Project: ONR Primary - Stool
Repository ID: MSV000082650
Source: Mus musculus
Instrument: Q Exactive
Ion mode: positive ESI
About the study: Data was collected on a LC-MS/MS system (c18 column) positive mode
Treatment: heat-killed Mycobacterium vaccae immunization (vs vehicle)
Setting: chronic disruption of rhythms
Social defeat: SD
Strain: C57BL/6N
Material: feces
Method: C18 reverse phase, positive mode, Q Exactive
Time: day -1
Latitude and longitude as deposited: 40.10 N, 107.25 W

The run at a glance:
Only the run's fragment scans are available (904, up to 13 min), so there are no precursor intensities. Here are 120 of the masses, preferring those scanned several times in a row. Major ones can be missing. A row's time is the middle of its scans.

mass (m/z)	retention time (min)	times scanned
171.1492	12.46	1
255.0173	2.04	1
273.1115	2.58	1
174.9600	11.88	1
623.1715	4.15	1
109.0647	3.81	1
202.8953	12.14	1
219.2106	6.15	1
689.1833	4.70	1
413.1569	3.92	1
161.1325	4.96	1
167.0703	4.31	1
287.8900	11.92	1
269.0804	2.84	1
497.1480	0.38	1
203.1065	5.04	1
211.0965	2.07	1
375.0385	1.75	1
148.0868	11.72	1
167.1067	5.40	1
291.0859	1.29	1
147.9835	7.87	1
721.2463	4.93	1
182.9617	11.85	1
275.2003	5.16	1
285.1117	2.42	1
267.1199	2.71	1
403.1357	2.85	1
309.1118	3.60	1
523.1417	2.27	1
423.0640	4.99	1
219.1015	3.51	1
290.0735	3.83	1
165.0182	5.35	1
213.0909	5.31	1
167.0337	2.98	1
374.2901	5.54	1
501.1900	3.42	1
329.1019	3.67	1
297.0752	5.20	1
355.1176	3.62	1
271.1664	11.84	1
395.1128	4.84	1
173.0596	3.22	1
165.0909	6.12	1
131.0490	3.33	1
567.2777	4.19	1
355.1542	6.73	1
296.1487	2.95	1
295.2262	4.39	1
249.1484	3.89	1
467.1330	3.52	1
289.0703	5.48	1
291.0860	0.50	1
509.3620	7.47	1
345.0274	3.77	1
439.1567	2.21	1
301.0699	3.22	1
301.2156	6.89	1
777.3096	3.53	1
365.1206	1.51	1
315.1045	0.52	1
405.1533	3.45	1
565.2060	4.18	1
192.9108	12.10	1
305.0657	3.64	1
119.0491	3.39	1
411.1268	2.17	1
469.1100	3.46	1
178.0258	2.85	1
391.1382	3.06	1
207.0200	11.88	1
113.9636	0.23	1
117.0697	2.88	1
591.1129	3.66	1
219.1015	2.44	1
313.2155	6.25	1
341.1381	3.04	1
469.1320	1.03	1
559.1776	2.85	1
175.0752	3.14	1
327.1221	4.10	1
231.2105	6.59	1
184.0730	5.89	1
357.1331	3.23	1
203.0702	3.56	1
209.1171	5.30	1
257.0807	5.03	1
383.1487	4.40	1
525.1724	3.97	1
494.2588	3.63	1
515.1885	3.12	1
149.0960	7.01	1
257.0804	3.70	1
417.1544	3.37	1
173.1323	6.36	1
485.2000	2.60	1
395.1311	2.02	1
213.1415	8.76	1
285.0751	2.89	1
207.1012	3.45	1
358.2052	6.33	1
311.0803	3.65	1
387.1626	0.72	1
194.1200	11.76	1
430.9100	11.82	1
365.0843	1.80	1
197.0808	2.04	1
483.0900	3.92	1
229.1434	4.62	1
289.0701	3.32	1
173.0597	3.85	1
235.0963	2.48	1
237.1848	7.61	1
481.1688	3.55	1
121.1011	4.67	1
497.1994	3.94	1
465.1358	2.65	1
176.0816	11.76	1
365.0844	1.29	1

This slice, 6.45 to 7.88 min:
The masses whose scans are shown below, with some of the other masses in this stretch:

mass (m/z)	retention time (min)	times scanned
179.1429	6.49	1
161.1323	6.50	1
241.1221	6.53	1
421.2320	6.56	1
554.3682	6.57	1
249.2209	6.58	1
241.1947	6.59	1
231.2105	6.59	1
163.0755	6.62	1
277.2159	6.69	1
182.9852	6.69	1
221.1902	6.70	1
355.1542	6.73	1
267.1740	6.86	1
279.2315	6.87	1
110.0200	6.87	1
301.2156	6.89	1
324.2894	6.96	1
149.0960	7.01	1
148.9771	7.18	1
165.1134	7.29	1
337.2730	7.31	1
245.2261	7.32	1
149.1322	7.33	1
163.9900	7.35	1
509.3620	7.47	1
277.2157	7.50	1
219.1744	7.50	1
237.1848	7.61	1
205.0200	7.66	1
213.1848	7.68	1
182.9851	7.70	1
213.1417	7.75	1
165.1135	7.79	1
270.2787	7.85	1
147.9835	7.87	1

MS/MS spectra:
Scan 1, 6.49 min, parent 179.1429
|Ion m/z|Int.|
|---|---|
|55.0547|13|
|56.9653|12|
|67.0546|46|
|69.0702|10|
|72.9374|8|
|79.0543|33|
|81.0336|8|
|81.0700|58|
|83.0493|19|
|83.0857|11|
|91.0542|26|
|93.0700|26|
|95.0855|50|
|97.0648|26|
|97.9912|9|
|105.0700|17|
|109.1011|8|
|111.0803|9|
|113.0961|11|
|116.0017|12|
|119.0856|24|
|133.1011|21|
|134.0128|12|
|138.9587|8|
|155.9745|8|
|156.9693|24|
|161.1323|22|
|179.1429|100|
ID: The ion is C12H19O+.
Fragment ions: 55.0547 = C4H7+ (loss of C8H12O); 67.0546 = C5H7+ (loss of C7H12O); 69.0702 = C5H9+ (loss of C7H10O); 79.0543 = C6H7+ (loss of C6H12O); 81.0336 = C5H5O+ (loss of C7H14); 81.0700 = C6H9+ (loss of C6H10O); 83.0493 = C5H7O+ (loss of C7H12); 83.0857 = C6H11+ (loss of C6H8O); 91.0542 = C7H7+ (loss of C5H12O); 93.0700 = C7H9+ (loss of C5H10O); 95.0855 = C7H11+ (loss of C5H8O); 97.0648 = C6H9O+ (loss of C6H10); 105.0700 = C8H9+ (loss of C4H10O); 109.1011 = C8H13+ (loss of C4H6O); 111.0803 = C7H11O+ (loss of C5H8); 113.0961 = C7H13O+ (loss of C5H6); 119.0856 = C9H11+ (loss of C3H8O); 133.1011 = C10H13+ (loss of C2H6O); 161.1323 = C12H17+ (loss of H2O); 179.1429 = precursor

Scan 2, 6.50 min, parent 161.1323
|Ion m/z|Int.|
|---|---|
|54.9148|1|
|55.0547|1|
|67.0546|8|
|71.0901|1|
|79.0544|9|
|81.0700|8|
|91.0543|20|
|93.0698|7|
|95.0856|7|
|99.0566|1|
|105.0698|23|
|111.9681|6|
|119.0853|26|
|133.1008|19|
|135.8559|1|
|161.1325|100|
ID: The ion is C12H17+.
Fragment ions: 55.0547 = C4H7+ (loss of C8H10); 67.0546 = C5H7+ (loss of C7H10); 79.0544 = C6H7+ (loss of C6H10); 81.0700 = C6H9+ (loss of C6H8); 91.0543 = C7H7+ (loss of C5H10); 93.0698 = C7H9+ (loss of C5H8); 95.0856 = C7H11+ (loss of C5H6); 105.0698 = C8H9+ (loss of C4H8); 119.0853 = C9H11+ (loss of C3H6); 133.1008 = C10H13+ (loss of C2H4); 161.1325 = precursor

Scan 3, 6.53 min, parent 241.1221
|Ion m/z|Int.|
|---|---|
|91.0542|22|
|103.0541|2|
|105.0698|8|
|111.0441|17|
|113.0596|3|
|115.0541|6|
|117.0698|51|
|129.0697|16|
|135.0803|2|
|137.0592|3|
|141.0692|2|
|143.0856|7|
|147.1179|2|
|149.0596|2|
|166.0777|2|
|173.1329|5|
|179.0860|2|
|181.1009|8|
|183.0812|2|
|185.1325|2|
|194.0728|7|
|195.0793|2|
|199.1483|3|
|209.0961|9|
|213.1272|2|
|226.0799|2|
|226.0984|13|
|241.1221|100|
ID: The ion is C16H17O2+.
Fragment ions: 91.0542 = C7H7+ (loss of C9H10O2); 103.0541 = C8H7+ (loss of C8H10O2); 105.0698 = C8H9+ (loss of C8H8O2); 111.0441 = C6H7O2+ (loss of C10H10); 113.0596 = C6H9O2+ (loss of C10H8); 115.0541 = C9H7+ (loss of C7H10O2); 117.0698 = C9H9+ (loss of C7H8O2); 129.0697 = C10H9+ (loss of C6H8O2); 135.0803 = C9H11O+ (loss of C7H6O); 137.0592 = C8H9O2+ (loss of C8H8); 143.0856 = C11H11+ (loss of C5H6O2); 149.0596 = C9H9O2+ (loss of C7H8); 181.1009 = C14H13+ (loss of C2H4O2); 185.1325 = C14H17+ (loss of C2O2); 194.0728 = C14H10O+•; 209.0961 = C15H13O+ (loss of CH4O); 226.0984 = C15H14O2+•; 241.1221 = precursor

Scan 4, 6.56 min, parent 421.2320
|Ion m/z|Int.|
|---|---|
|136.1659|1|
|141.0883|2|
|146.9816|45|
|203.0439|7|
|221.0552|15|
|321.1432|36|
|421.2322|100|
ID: Ion C18H39NaO7P+, likely [M+Na]+ of C18H39O7P; structure open. Class: Organic phosphoric acids and derivatives.
Fragment ions: 146.9816 = C2H5NaO4P+; 203.0439 = C6H13NaO4P+; 221.0552 = C6H15NaO5P+; 321.1432 = C12H27NaO6P+ (loss of C6H12O); 421.2322 = precursor
Candidates for C18H39O7P [M+Na]+, with the chance of each: Tri(butoxyethyl)phosphate, CCCCOCCOP(=O)(OCCOCCCC)OCCOCCCC, p=0.17; something else, p=0.83

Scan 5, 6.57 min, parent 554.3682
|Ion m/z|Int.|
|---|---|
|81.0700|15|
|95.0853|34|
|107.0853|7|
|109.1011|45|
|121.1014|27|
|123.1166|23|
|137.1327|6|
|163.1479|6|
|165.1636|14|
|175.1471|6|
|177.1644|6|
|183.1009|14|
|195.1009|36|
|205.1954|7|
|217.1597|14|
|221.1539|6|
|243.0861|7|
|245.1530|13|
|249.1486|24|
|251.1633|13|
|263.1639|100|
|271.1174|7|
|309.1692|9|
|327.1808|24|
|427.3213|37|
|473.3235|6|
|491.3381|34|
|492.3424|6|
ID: Tentative composition C30H52NO8+.
Fragment ions: 81.0700 = C6H9+; 95.0853 = C7H11+; 107.0853 = C8H11+; 109.1011 = C8H13+; 121.1014 = C9H13+; 123.1166 = C9H15+; 137.1327 = C10H17+; 163.1479 = C12H19+; 165.1636 = C12H21+; 177.1644 = C13H21+; 183.1009 = C10H15O3+; 195.1009 = C11H15O3+; 205.1954 = C15H25+; 221.1539 = C14H21O2+; 243.0861 = C11H15O6+; 245.1530 = C16H21O2+; 249.1486 = C15H21O3+; 251.1633 = C15H23O3+; 263.1639 = C16H23O3+; 271.1174 = C13H19O6+; 309.1692 = C17H25O5+; 327.1808 = C17H27O6+; 427.3213 = C28H43O3+; 491.3381 = C29H47O6+ (loss of CH5NO2)

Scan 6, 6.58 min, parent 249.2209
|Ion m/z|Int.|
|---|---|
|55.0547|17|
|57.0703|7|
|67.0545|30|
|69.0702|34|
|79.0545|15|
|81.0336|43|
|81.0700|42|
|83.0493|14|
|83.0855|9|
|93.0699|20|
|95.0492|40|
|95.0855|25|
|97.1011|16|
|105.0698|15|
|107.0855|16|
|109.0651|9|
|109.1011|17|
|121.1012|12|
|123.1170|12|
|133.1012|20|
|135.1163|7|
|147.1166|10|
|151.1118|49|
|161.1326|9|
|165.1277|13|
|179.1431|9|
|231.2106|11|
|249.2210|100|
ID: The ion is C17H29O+.
Fragment ions: 55.0547 = C4H7+ (loss of C13H22O); 57.0703 = C4H9+ (loss of C13H20O); 67.0545 = C5H7+ (loss of C12H22O); 69.0702 = C5H9+ (loss of C12H20O); 79.0545 = C6H7+ (loss of C11H22O); 81.0336 = C5H5O+ (loss of C12H24); 81.0700 = C6H9+ (loss of C11H20O); 83.0493 = C5H7O+ (loss of C12H22); 83.0855 = C6H11+ (loss of C11H18O); 93.0699 = C7H9+ (loss of C10H20O); 95.0492 = C6H7O+ (loss of C11H22); 95.0855 = C7H11+ (loss of C10H18O); 97.1011 = C7H13+ (loss of C10H16O); 105.0698 = C8H9+ (loss of C9H20O); 107.0855 = C8H11+ (loss of C9H18O); 109.0651 = C7H9O+ (loss of C10H20); 109.1011 = C8H13+ (loss of C9H16O); 121.1012 = C9H13+ (loss of C8H16O); 123.1170 = C9H15+ (loss of C8H14O); 133.1012 = C10H13+ (loss of C7H16O); 135.1163 = C10H15+ (loss of C7H14O); 147.1166 = C11H15+ (loss of C6H14O); 151.1118 = C10H15O+ (loss of C7H14); 161.1326 = C12H17+ (loss of C5H12O); 165.1277 = C11H17O+ (loss of C6H12); 179.1431 = C12H19O+ (loss of C5H10); 231.2106 = C17H27+ (loss of H2O); 249.2210 = precursor

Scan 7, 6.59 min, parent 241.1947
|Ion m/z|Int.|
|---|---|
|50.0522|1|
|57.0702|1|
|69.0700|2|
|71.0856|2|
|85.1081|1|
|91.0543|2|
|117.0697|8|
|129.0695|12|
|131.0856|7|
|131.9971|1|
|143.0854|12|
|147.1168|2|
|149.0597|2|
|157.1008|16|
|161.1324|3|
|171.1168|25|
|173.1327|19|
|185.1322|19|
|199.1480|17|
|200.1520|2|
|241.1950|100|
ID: The ion is C18H25+.
Fragment ions: 57.0702 = C4H9+ (loss of C14H16); 69.0700 = C5H9+ (loss of C13H16); 71.0856 = C5H11+ (loss of C13H14); 91.0543 = C7H7+ (loss of C11H18); 117.0697 = C9H9+ (loss of C9H16); 129.0695 = C10H9+ (loss of C8H16); 131.0856 = C10H11+ (loss of C8H14); 143.0854 = C11H11+ (loss of C7H14); 147.1168 = C11H15+ (loss of C7H10); 157.1008 = C12H13+ (loss of C6H12); 161.1324 = C12H17+ (loss of C6H8); 171.1168 = C13H15+ (loss of C5H10); 173.1327 = C13H17+ (loss of C5H8); 185.1322 = C14H17+ (loss of C4H8); 199.1480 = C15H19+ (loss of C3H6); 241.1950 = precursor

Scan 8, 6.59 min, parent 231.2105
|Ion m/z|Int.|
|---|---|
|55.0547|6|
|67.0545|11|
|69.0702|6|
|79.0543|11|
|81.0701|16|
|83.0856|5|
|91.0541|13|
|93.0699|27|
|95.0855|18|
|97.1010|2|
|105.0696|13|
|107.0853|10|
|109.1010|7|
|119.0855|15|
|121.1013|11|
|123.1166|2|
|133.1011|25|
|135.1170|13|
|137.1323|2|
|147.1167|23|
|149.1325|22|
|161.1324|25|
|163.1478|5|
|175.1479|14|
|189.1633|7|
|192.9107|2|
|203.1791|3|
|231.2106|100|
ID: The ion is C17H27+.
Fragment ions: 55.0547 = C4H7+ (loss of C13H20); 67.0545 = C5H7+ (loss of C12H20); 69.0702 = C5H9+ (loss of C12H18); 79.0543 = C6H7+ (loss of C11H20); 81.0701 = C6H9+ (loss of C11H18); 83.0856 = C6H11+ (loss of C11H16); 91.0541 = C7H7+ (loss of C10H20); 93.0699 = C7H9+ (loss of C10H18); 95.0855 = C7H11+ (loss of C10H16); 97.1010 = C7H13+ (loss of C10H14); 105.0696 = C8H9+ (loss of C9H18); 107.0853 = C8H11+ (loss of C9H16); 109.1010 = C8H13+ (loss of C9H14); 119.0855 = C9H11+ (loss of C8H16); 121.1013 = C9H13+ (loss of C8H14); 123.1166 = C9H15+ (loss of C8H12); 133.1011 = C10H13+ (loss of C7H14); 135.1170 = C10H15+ (loss of C7H12); 137.1323 = C10H17+ (loss of C7H10); 147.1167 = C11H15+ (loss of C6H12); 149.1325 = C11H17+ (loss of C6H10); 161.1324 = C12H17+ (loss of C5H10); 163.1478 = C12H19+ (loss of C5H8); 175.1479 = C13H19+ (loss of C4H8); 189.1633 = C14H21+ (loss of C3H6); 203.1791 = C15H23+ (loss of C2H4); 231.2106 = precursor

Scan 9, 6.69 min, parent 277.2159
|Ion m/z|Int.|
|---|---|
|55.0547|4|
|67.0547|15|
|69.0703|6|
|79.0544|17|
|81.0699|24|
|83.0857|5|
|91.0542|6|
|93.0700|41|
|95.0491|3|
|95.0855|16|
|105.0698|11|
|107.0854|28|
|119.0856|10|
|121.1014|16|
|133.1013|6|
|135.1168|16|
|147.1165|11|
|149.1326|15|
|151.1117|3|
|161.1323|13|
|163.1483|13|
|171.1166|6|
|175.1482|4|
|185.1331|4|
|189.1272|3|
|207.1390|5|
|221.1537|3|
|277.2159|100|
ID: The ion is C18H29O2+.
Fragment ions: 55.0547 = C4H7+; 67.0547 = C5H7+; 69.0703 = C5H9+; 79.0544 = C6H7+ (loss of C12H22O2); 81.0699 = C6H9+ (loss of C12H20O2); 83.0857 = C6H11+ (loss of C12H18O2); 91.0542 = C7H7+ (loss of C11H22O2); 93.0700 = C7H9+ (loss of C11H20O2); 95.0491 = C6H7O+ (loss of C12H22O); 95.0855 = C7H11+ (loss of C11H18O2); 105.0698 = C8H9+ (loss of C10H20O2); 107.0854 = C8H11+ (loss of C10H18O2); 119.0856 = C9H11+ (loss of C9H18O2); 121.1014 = C9H13+ (loss of C9H16O2); 133.1013 = C10H13+ (loss of C8H16O2); 135.1168 = C10H15+ (loss of C8H14O2); 147.1165 = C11H15+ (loss of C7H14O2); 149.1326 = C11H17+ (loss of C7H12O2); 151.1117 = C10H15O+ (loss of C8H14O); 161.1323 = C12H17+ (loss of C6H12O2); 163.1483 = C12H19+ (loss of C6H10O2); 175.1482 = C13H19+ (loss of C5H10O2); 189.1272 = C13H17O+ (loss of C5H12O); 221.1537 = C14H21O2+ (loss of C4H8); 277.2159 = precursor

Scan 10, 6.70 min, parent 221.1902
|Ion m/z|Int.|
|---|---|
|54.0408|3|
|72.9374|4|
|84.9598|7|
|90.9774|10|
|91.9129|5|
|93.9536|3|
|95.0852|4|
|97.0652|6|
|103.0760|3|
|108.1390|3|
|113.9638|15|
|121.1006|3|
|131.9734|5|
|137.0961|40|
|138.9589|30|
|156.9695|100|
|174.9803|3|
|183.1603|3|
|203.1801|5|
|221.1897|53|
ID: Reads as inorganic or metal-containing ion.

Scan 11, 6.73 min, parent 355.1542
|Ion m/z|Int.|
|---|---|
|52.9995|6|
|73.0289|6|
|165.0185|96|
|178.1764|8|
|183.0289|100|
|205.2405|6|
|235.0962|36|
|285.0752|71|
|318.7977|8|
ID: The ion is C21H23O5+. Class: Flavonoids.
Fragment ions: 73.0289 = C3H5O2+; 165.0185 = C8H5O4+ (loss of C13H18O); 183.0289 = C8H7O5+ (loss of C13H16); 235.0962 = C13H15O4+ (loss of C8H8O); 285.0752 = C16H13O5+ (loss of C5H10)

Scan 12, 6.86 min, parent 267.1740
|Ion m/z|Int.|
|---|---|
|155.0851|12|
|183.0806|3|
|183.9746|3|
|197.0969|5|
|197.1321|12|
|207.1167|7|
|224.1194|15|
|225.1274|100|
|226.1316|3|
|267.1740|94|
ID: The ion is C19H23O+.
Fragment ions: 155.0851 = C12H11+ (loss of C7H12O); 197.0969 = C14H13O+ (loss of C5H10); 197.1321 = C15H17+ (loss of C4H6O); 207.1167 = C16H15+ (loss of C3H8O); 224.1194 = C16H16O+•; 225.1274 = C16H17O+ (loss of C3H6); 267.1740 = precursor

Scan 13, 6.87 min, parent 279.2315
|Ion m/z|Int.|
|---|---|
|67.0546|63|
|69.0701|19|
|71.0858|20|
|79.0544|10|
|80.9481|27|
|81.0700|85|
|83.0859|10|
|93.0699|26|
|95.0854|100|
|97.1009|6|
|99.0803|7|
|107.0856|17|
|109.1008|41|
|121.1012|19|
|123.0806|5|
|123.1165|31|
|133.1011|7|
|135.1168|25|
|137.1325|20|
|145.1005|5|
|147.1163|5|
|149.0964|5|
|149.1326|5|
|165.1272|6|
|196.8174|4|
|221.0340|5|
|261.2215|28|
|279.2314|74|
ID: The ion is C18H31O2+. Class: Fatty Acyls.
Fragment ions: 67.0546 = C5H7+; 69.0701 = C5H9+; 71.0858 = C5H11+; 79.0544 = C6H7+; 81.0700 = C6H9+ (loss of C12H22O2); 83.0859 = C6H11+ (loss of C12H20O2); 93.0699 = C7H9+ (loss of C11H22O2); 95.0854 = C7H11+ (loss of C11H20O2); 97.1009 = C7H13+ (loss of C11H18O2); 99.0803 = C6H11O+ (loss of C12H20O); 107.0856 = C8H11+ (loss of C10H20O2); 109.1008 = C8H13+ (loss of C10H18O2); 121.1012 = C9H13+ (loss of C9H18O2); 123.0806 = C8H11O+ (loss of C10H20O); 123.1165 = C9H15+ (loss of C9H16O2); 133.1011 = C10H13+ (loss of C8H18O2); 135.1168 = C10H15+ (loss of C8H16O2); 137.1325 = C10H17+ (loss of C8H14O2); 145.1005 = C11H13+; 147.1163 = C11H15+ (loss of C7H16O2); 149.0964 = C10H13O+ (loss of C8H18O); 149.1326 = C11H17+ (loss of C7H14O2); 165.1272 = C11H17O+ (loss of C7H14O); 261.2215 = C18H29O+ (loss of H2O); 279.2314 = precursor

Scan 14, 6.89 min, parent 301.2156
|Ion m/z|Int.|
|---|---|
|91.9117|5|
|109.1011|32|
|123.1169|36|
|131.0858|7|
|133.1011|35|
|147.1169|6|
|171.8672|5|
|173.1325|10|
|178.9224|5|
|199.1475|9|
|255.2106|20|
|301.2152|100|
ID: The ion is C20H29O2+. Class: Prenol lipids.
Fragment ions: 109.1011 = C8H13+ (loss of C12H16O2); 123.1169 = C9H15+ (loss of C11H14O2); 131.0858 = C10H11+ (loss of C10H18O2); 133.1011 = C10H13+ (loss of C10H16O2); 147.1169 = C11H15+ (loss of C9H14O2); 173.1325 = C13H17+ (loss of C7H12O2); 199.1475 = C15H19+ (loss of C5H10O2); 255.2106 = C19H27+ (loss of CH2O2); 301.2152 = precursor

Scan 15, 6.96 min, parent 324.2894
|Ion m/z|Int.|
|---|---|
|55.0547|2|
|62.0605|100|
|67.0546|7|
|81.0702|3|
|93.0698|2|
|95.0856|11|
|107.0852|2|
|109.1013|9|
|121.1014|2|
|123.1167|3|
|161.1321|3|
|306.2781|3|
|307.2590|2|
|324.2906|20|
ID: Lipid NAE 18:2 (C20H37NO2, [M+H]+); chains and positions are not fixed.
Fragment ions: 62.0605 = C2H8NO+; 67.0546 = C5H7+; 95.0856 = C7H11+; 109.1013 = C8H13+; 324.2906 = precursor

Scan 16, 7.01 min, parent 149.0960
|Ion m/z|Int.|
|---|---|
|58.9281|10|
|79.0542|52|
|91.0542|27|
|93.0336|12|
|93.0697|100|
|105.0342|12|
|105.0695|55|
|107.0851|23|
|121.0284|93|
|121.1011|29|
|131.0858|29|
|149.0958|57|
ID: The ion is C10H13O+.
Fragment ions: 79.0542 = C6H7+ (loss of C4H6O); 91.0542 = C7H7+ (loss of C3H6O); 93.0336 = C6H5O+ (loss of C4H8); 93.0697 = C7H9+ (loss of C3H4O); 105.0342 = C7H5O+ (loss of C3H8); 105.0695 = C8H9+ (loss of C2H4O); 107.0851 = C8H11+ (loss of C2H2O); 121.1011 = C9H13+ (loss of CO); 131.0858 = C10H11+ (loss of H2O); 149.0958 = precursor
Candidates for C10H12O [M+H]+, with the chance of each: Mesitaldehyde, Cc1cc(C)c(C=O)c(C)c1, p=0.06; Cuminaldehyde, CC(C)c1ccc(C=O)cc1, p=0.03; 2,4,5-trimethylbenzaldehyde, Cc1cc(C)c(C=O)cc1C, p=0.03; something else, p=0.88

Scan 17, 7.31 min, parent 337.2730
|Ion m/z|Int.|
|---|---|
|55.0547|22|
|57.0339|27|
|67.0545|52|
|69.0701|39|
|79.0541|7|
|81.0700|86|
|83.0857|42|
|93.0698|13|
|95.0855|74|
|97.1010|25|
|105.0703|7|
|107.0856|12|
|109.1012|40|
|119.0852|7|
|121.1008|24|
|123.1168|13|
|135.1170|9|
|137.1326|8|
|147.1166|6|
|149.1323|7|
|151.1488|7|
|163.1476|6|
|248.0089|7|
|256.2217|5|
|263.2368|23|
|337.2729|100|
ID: The ion is C21H37O3+.
Fragment ions: 55.0547 = C4H7+; 57.0339 = C3H5O+; 67.0545 = C5H7+; 69.0701 = C5H9+; 79.0541 = C6H7+; 81.0700 = C6H9+; 83.0857 = C6H11+; 93.0698 = C7H9+; 95.0855 = C7H11+; 97.1010 = C7H13+; 105.0703 = C8H9+; 107.0856 = C8H11+; 109.1012 = C8H13+; 119.0852 = C9H11+; 121.1008 = C9H13+; 123.1168 = C9H15+; 135.1170 = C10H15+; 137.1326 = C10H17+; 147.1166 = C11H15+ (loss of C10H22O3); 149.1323 = C11H17+ (loss of C10H20O3); 151.1488 = C11H19+ (loss of C10H18O3); 163.1476 = C12H19+ (loss of C9H18O3); 263.2368 = C18H31O+ (loss of C3H6O2); 337.2729 = precursor

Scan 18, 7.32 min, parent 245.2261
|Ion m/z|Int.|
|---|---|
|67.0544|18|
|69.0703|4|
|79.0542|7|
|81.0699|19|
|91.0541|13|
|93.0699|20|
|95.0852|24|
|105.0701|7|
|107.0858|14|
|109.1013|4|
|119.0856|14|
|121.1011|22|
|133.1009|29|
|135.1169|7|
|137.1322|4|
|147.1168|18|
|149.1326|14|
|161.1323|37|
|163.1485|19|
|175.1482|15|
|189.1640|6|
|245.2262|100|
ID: The ion is C18H29+.
Fragment ions: 67.0544 = C5H7+ (loss of C13H22); 69.0703 = C5H9+ (loss of C13H20); 79.0542 = C6H7+ (loss of C12H22); 81.0699 = C6H9+ (loss of C12H20); 91.0541 = C7H7+ (loss of C11H22); 93.0699 = C7H9+ (loss of C11H20); 95.0852 = C7H11+ (loss of C11H18); 105.0701 = C8H9+ (loss of C10H20); 107.0858 = C8H11+ (loss of C10H18); 109.1013 = C8H13+ (loss of C10H16); 119.0856 = C9H11+ (loss of C9H18); 121.1011 = C9H13+ (loss of C9H16); 133.1009 = C10H13+ (loss of C8H16); 135.1169 = C10H15+ (loss of C8H14); 137.1322 = C10H17+ (loss of C8H12); 147.1168 = C11H15+ (loss of C7H14); 149.1326 = C11H17+ (loss of C7H12); 161.1323 = C12H17+ (loss of C6H12); 163.1485 = C12H19+ (loss of C6H10); 175.1482 = C13H19+ (loss of C5H10); 189.1640 = C14H21+ (loss of C4H8); 245.2262 = precursor

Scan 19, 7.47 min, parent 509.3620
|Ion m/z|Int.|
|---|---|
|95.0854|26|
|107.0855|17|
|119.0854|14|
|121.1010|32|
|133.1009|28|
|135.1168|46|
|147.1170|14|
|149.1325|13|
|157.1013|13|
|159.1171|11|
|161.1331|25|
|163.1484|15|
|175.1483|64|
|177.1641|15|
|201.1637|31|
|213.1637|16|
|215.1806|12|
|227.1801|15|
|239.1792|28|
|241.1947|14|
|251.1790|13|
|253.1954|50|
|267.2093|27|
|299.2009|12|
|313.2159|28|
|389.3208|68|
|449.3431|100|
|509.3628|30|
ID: The ion is C33H49O4+.
Fragment ions: 95.0854 = C7H11+; 107.0855 = C8H11+; 119.0854 = C9H11+; 121.1010 = C9H13+; 133.1009 = C10H13+; 135.1168 = C10H15+; 147.1170 = C11H15+; 149.1325 = C11H17+; 157.1013 = C12H13+; 159.1171 = C12H15+; 161.1331 = C12H17+; 163.1484 = C12H19+; 175.1483 = C13H19+; 177.1641 = C13H21+; 201.1637 = C15H21+; 213.1637 = C16H21+; 227.1801 = C17H23+; 239.1792 = C18H23+; 241.1947 = C18H25+; 251.1790 = C19H23+; 253.1954 = C19H25+; 299.2009 = C20H27O2+; 313.2159 = C21H29O2+ (loss of C12H20O2); 389.3208 = C29H41+ (loss of C4H8O4); 509.3628 = precursor

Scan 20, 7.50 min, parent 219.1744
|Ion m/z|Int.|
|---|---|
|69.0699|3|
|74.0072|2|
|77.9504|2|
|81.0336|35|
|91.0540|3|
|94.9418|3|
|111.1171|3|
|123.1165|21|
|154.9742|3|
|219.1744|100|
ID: The ion is C15H23O+.
Fragment ions: 69.0699 = C5H9+ (loss of C10H14O); 81.0336 = C5H5O+ (loss of C10H18); 91.0540 = C7H7+ (loss of C8H16O); 111.1171 = C8H15+ (loss of C7H8O); 123.1165 = C9H15+ (loss of C6H8O); 219.1744 = precursor
Candidates, with the chance of each: 2-[2-(furan-2-yl)ethyl]-1,3,3-trimethylcyclohexan-1-ol, CC1(C)CCCC(C)(O)C1CCc1ccco1 as [M+H-H2O]+, p=0.06; Microcionin 3, CC1CCCC(C)(C)C1=CCc1ccoc1 as [M+H]+, p=0.04; CC1(C)CCCC(C)(O)C1CCc1ccoc1 as [M+H-H2O]+ (in silico), p=0.04; something else, p=0.86

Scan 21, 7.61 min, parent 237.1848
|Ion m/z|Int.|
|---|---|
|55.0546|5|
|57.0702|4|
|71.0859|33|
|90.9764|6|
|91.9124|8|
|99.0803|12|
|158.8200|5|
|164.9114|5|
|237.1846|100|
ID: The ion is C15H25O2+.
Fragment ions: 55.0546 = C4H7+ (loss of C11H18O2); 57.0702 = C4H9+ (loss of C11H16O2); 71.0859 = C5H11+ (loss of C10H14O2); 99.0803 = C6H11O+ (loss of C9H14O); 237.1846 = precursor

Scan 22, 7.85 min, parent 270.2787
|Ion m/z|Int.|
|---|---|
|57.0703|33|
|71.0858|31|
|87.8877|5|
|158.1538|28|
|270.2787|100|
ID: Ion C17H36NO+, likely [M+H]+ of C17H35NO; structure open.
Fragment ions: 57.0703 = C4H9+; 71.0858 = C5H11+ (loss of C12H25NO); 158.1538 = C9H20NO+ (loss of C8H16); 270.2787 = precursor
Candidates for C17H35NO [M+H]+, with the chance of each: N,N-bis(2-ethylhexyl)formamide, CCCCC(CC)CN(C=O)CC(CC)CCCC, p=0.28; N,N-dioctylformamide, CCCCCCCCN(C=O)CCCCCCCC, p=0.06; N-octylnonanamide, CCCCCCCCNC(=O)CCCCCCCC, p=0.04; something else, p=0.62

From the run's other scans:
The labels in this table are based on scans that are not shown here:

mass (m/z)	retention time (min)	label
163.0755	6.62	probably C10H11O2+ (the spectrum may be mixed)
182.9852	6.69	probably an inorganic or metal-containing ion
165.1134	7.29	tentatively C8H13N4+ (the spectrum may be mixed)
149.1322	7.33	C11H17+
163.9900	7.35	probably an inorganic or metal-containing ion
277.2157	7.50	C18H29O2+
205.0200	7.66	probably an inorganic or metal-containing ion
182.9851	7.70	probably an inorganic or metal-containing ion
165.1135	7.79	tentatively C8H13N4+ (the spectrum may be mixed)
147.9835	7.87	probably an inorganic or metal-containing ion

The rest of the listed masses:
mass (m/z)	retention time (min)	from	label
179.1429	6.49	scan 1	C12H19O+
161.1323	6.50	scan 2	C12H17+
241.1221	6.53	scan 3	C16H17O2+
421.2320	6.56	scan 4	probably C18H39O7P [M+Na]+
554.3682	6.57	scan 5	tentatively C30H52NO8+
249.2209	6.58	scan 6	C17H29O+
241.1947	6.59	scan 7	C18H25+
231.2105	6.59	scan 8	C17H27+
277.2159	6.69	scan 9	C18H29O2+
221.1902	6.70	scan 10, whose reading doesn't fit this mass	unassigned
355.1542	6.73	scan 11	C21H23O5+
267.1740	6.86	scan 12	C19H23O+
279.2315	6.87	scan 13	C18H31O2+
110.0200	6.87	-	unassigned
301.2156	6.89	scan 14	C20H29O2+
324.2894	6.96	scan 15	NAE 18:2, C20H37NO2 [M+H]+
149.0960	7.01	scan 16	C10H13O+
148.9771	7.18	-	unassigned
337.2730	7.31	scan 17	C21H37O3+
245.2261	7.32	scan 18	C18H29+
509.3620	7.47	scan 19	C33H49O4+
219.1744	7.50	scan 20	C15H23O+
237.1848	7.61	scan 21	C15H25O2+
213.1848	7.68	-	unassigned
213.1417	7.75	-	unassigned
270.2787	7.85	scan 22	probably C17H35NO [M+H]+